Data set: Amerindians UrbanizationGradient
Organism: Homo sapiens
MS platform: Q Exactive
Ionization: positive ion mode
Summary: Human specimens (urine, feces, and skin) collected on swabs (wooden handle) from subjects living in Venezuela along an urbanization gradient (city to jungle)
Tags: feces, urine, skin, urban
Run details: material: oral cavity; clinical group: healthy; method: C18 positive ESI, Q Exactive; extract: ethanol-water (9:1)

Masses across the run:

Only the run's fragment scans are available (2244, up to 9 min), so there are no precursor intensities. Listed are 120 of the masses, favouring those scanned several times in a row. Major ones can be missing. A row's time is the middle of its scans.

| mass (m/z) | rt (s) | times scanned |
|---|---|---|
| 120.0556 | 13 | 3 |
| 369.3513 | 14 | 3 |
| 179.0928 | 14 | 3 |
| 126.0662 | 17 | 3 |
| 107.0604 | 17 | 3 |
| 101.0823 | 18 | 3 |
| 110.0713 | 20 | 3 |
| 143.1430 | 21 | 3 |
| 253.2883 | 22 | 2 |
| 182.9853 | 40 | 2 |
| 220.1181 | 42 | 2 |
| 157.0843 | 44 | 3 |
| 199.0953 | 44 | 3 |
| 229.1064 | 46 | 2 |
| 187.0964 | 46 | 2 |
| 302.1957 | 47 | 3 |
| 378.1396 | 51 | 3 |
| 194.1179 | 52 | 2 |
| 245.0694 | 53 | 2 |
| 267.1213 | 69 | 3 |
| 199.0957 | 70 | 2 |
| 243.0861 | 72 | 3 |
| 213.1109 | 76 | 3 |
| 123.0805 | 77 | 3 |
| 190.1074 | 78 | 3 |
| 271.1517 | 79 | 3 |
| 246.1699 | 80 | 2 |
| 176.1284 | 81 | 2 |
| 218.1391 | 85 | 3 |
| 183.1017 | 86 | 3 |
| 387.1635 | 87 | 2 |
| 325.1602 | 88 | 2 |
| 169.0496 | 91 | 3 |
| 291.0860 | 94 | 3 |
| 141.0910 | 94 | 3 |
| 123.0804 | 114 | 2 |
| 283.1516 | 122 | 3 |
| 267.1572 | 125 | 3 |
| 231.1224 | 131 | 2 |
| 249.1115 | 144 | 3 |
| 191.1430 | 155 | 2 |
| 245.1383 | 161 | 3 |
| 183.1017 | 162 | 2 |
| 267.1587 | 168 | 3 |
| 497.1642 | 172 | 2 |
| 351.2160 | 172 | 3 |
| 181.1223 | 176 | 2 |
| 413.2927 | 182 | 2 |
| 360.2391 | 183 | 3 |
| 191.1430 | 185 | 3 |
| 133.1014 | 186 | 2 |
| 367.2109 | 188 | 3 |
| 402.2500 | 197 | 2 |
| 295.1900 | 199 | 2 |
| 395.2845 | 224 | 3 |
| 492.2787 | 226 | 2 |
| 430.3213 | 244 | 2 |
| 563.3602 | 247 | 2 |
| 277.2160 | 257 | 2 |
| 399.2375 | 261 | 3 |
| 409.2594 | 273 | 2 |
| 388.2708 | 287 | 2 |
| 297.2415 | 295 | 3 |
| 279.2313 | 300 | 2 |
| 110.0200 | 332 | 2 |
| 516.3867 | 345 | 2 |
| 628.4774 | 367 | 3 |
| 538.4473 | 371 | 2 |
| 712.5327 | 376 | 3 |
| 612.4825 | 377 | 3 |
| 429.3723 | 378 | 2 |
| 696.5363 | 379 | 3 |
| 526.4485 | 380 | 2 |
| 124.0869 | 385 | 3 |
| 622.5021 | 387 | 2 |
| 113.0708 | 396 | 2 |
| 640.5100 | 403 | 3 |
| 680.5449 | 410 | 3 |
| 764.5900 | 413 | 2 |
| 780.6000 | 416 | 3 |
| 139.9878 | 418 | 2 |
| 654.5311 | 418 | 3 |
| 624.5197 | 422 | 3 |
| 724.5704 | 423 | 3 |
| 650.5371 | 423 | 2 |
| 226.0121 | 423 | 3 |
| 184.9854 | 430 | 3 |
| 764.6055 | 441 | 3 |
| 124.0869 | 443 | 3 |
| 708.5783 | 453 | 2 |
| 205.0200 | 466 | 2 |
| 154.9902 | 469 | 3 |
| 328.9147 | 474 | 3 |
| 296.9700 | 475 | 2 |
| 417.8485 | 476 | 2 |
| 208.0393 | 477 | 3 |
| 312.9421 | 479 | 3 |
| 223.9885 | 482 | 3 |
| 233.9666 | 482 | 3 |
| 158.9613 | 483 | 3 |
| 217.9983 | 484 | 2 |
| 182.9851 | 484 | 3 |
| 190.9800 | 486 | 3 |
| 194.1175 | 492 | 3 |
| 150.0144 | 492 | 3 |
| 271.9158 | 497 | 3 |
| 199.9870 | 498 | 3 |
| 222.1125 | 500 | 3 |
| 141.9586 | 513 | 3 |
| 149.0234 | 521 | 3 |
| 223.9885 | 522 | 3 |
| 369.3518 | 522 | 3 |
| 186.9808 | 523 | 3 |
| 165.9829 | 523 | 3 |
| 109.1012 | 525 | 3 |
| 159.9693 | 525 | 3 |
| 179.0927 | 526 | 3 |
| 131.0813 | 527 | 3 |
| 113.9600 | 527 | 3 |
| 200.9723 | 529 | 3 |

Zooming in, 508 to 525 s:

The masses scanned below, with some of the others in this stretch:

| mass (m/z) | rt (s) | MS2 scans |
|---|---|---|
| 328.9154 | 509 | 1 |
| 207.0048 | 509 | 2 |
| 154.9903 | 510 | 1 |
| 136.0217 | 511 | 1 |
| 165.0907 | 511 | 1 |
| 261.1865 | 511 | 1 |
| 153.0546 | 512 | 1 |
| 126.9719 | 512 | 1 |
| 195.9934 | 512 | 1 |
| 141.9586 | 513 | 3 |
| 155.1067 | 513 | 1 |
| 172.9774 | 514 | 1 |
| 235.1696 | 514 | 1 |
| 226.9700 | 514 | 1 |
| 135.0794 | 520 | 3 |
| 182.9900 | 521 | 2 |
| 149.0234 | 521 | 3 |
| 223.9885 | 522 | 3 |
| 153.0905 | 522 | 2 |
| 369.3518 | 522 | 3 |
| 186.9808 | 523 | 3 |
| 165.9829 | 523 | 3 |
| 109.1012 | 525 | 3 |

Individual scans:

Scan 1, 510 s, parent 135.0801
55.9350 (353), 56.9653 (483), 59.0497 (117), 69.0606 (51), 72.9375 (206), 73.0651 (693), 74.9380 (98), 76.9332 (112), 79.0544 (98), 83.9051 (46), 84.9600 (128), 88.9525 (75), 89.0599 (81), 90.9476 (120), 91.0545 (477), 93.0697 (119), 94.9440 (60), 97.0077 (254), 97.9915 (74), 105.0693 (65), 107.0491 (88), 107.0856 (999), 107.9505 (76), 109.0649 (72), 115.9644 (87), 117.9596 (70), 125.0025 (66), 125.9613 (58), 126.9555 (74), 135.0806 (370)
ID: Composition C9H11O+; not identified further. Possibly formed in the source.

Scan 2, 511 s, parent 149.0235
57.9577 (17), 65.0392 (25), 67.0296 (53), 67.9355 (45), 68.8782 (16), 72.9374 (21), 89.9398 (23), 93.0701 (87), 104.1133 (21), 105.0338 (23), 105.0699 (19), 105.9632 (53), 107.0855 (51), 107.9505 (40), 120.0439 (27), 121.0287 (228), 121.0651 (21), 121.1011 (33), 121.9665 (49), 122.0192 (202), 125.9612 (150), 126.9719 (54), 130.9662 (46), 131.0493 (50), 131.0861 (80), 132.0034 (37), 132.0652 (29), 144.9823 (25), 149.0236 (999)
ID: Composition C8H5O3+; not identified further.

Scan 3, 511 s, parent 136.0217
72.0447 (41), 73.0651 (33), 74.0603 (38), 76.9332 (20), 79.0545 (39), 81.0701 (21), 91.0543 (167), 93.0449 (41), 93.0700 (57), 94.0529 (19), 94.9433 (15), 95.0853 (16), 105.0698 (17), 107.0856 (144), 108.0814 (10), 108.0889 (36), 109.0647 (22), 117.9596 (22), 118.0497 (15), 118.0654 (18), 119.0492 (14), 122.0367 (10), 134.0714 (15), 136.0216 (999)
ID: Tentative composition C7H6NS+. The call may need more than this one scan.

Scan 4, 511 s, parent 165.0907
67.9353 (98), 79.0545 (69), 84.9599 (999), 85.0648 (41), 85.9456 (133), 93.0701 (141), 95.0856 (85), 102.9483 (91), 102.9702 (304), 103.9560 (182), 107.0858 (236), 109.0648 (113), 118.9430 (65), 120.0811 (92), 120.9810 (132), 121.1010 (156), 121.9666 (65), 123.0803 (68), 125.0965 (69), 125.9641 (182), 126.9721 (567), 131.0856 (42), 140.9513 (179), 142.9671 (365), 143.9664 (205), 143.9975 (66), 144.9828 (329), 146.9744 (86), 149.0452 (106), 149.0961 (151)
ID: Tentative composition C10H13O2+. Much of the strong signal is not assigned to this ion.

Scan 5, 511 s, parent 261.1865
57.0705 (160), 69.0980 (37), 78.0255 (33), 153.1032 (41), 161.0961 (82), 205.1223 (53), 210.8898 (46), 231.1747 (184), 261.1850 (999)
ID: Likely formula C17H24O2 ([M+H]+, ion C17H25O2+). (p = 0.80).
Annotated peaks:
- 57.0705: C4H9+
- 161.0961: C11H13O+
- 205.1223: C13H17O2+ (loss of C4H8)
- 231.1747: C16H23O+ (loss of CH2O)
- 261.1850: C17H25O2+ (precursor)

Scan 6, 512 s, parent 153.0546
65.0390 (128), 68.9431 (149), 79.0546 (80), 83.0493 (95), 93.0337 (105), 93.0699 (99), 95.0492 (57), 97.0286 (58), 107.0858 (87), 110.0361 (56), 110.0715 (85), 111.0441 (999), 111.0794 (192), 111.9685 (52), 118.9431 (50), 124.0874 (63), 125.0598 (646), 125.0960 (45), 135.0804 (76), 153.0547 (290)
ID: Likely formula C8H8O3 ([M+H]+, ion C8H9O3+). (p = 0.75).
Annotated peaks:
- 65.0390: C5H5+ (loss of C3H4O3)
- 79.0546: C6H7+ (loss of C2H2O3)
- 83.0493: C5H7O+ (loss of C3H2O2)
- 93.0337: C6H5O+ (loss of C2H4O2)
- 95.0492: C6H7O+ (loss of C2H2O2)
- 97.0286: C5H5O2+ (loss of C3H4O)
- 111.0441: C6H7O2+ (loss of C2H2O)
- 125.0598: C7H9O2+ (loss of CO)
- 153.0547: C8H9O3+ (precursor)
Candidates for C8H8O3 [M+H]+, with the chance of each:
- 0.15 Vanillin, COc1cc(C=O)ccc1O
- 0.03 Ortho-Vanillin, COc1cccc(C=O)c1O
- 0.82 something else

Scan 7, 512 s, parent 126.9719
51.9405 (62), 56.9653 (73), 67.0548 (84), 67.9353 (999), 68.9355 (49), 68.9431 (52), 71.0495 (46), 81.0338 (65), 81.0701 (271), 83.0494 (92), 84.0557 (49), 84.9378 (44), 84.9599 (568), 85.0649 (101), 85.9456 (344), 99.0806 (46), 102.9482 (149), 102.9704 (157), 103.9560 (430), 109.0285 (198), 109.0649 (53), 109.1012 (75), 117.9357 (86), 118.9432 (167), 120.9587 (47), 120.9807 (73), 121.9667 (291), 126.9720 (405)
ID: Likely chromium adduct ion: CrC2H5NO2+. (p = 0.77)

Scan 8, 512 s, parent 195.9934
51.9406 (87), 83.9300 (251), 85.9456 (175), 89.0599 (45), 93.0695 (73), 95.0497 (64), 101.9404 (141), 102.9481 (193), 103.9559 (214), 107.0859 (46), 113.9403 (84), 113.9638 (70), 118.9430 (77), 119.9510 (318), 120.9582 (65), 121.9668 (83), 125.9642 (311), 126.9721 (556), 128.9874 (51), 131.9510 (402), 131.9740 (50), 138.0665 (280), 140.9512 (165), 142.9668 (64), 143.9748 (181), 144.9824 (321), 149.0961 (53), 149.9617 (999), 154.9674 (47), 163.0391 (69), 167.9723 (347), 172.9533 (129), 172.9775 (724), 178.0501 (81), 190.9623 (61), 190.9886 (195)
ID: Reads as inorganic or metal-containing ion. (p = 0.80)

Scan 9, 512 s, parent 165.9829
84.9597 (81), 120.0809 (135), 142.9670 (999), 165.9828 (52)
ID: Reads as inorganic or metal-containing ion. (p = 0.80)

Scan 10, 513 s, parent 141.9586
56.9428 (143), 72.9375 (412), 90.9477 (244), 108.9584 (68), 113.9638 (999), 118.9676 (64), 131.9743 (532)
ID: Reads as inorganic or metal-containing ion. (p = 0.80)

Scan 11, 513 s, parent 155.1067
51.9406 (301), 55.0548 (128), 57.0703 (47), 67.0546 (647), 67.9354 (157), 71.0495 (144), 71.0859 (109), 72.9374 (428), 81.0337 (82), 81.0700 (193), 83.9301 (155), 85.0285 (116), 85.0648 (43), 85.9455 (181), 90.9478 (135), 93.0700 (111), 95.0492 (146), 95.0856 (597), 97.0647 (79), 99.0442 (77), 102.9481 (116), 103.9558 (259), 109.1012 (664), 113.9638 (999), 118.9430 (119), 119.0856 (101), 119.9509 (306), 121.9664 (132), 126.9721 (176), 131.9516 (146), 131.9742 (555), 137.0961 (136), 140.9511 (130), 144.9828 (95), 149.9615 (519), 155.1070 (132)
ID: Composition C9H15O2+; not identified further. A better scan would help confirm this. Much of the strong signal is not assigned to this ion.

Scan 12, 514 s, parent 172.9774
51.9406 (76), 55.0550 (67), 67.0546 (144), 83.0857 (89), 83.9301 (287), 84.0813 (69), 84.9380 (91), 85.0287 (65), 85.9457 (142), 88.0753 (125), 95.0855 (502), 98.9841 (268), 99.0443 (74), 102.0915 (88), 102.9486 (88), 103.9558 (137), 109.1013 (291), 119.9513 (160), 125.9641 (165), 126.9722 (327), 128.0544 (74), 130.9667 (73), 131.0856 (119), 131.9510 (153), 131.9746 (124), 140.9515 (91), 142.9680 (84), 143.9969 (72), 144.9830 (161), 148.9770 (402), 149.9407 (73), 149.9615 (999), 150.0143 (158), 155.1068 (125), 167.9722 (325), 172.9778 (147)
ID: Reads as inorganic or metal-containing ion. (p = 0.80)

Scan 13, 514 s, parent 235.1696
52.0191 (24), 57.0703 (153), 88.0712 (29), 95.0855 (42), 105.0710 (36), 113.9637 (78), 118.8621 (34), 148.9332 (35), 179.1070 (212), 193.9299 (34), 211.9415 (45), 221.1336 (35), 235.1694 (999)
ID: Likely formula C15H22O2 ([M+H]+, ion C15H23O2+). (p = 0.88).
Annotated peaks:
- 57.0703: C4H9+
- 95.0855: C7H11+
- 179.1070: C11H15O2+ (loss of C4H8)
- 235.1694: C15H23O2+ (precursor)
Candidates for C15H22O2 [M+H]+, with the chance of each:
- 0.19 3,5-Ditert-butyl-4-hydroxybenzaldehyde, CC(C)(C)c1cc(C=O)cc(C(C)(C)C)c1O
- 0.03 3,5-Di-tert-butylsalicylaldehyde, CC(C)(C)c1cc(C=O)c(O)c(C(C)(C)C)c1
- 0.78 something else

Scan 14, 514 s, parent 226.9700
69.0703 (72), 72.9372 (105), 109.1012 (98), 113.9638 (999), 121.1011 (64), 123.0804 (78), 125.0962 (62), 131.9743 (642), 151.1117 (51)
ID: Likely iron adduct ion: FeC7H9NO2S+. (p = 0.55)

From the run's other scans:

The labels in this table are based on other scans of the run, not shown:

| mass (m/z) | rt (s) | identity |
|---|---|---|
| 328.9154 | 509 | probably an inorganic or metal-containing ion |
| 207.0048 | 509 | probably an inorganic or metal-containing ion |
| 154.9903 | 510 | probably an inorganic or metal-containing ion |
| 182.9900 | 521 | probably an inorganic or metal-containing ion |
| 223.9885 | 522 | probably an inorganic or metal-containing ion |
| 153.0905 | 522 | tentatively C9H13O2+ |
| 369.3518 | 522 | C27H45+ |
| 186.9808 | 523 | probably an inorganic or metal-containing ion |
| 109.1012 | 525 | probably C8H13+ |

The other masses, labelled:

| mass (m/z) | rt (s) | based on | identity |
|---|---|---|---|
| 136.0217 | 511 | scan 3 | tentatively C7H6NS+ |
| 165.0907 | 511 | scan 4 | tentatively C10H13O2+ (the spectrum may be mixed) |
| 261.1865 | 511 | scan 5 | probably C17H24O2 [M+H]+ |
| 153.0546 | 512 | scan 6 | probably C8H8O3 [M+H]+ |
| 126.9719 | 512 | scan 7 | probably a chromium adduct ion |
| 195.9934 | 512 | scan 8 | probably an inorganic or metal-containing ion |
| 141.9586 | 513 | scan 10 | probably an inorganic or metal-containing ion |
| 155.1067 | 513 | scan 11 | probably C9H15O2+ (the spectrum may be mixed) |
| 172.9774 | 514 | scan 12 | probably an inorganic or metal-containing ion |
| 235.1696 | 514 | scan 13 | probably C15H22O2 [M+H]+ |
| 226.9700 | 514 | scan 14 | probably an iron adduct ion |
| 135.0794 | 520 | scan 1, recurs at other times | probably C9H11O+ (perhaps background, or a peak's tail) |
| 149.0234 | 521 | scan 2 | probably C8H5O3+ |
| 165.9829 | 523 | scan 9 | probably an inorganic or metal-containing ion |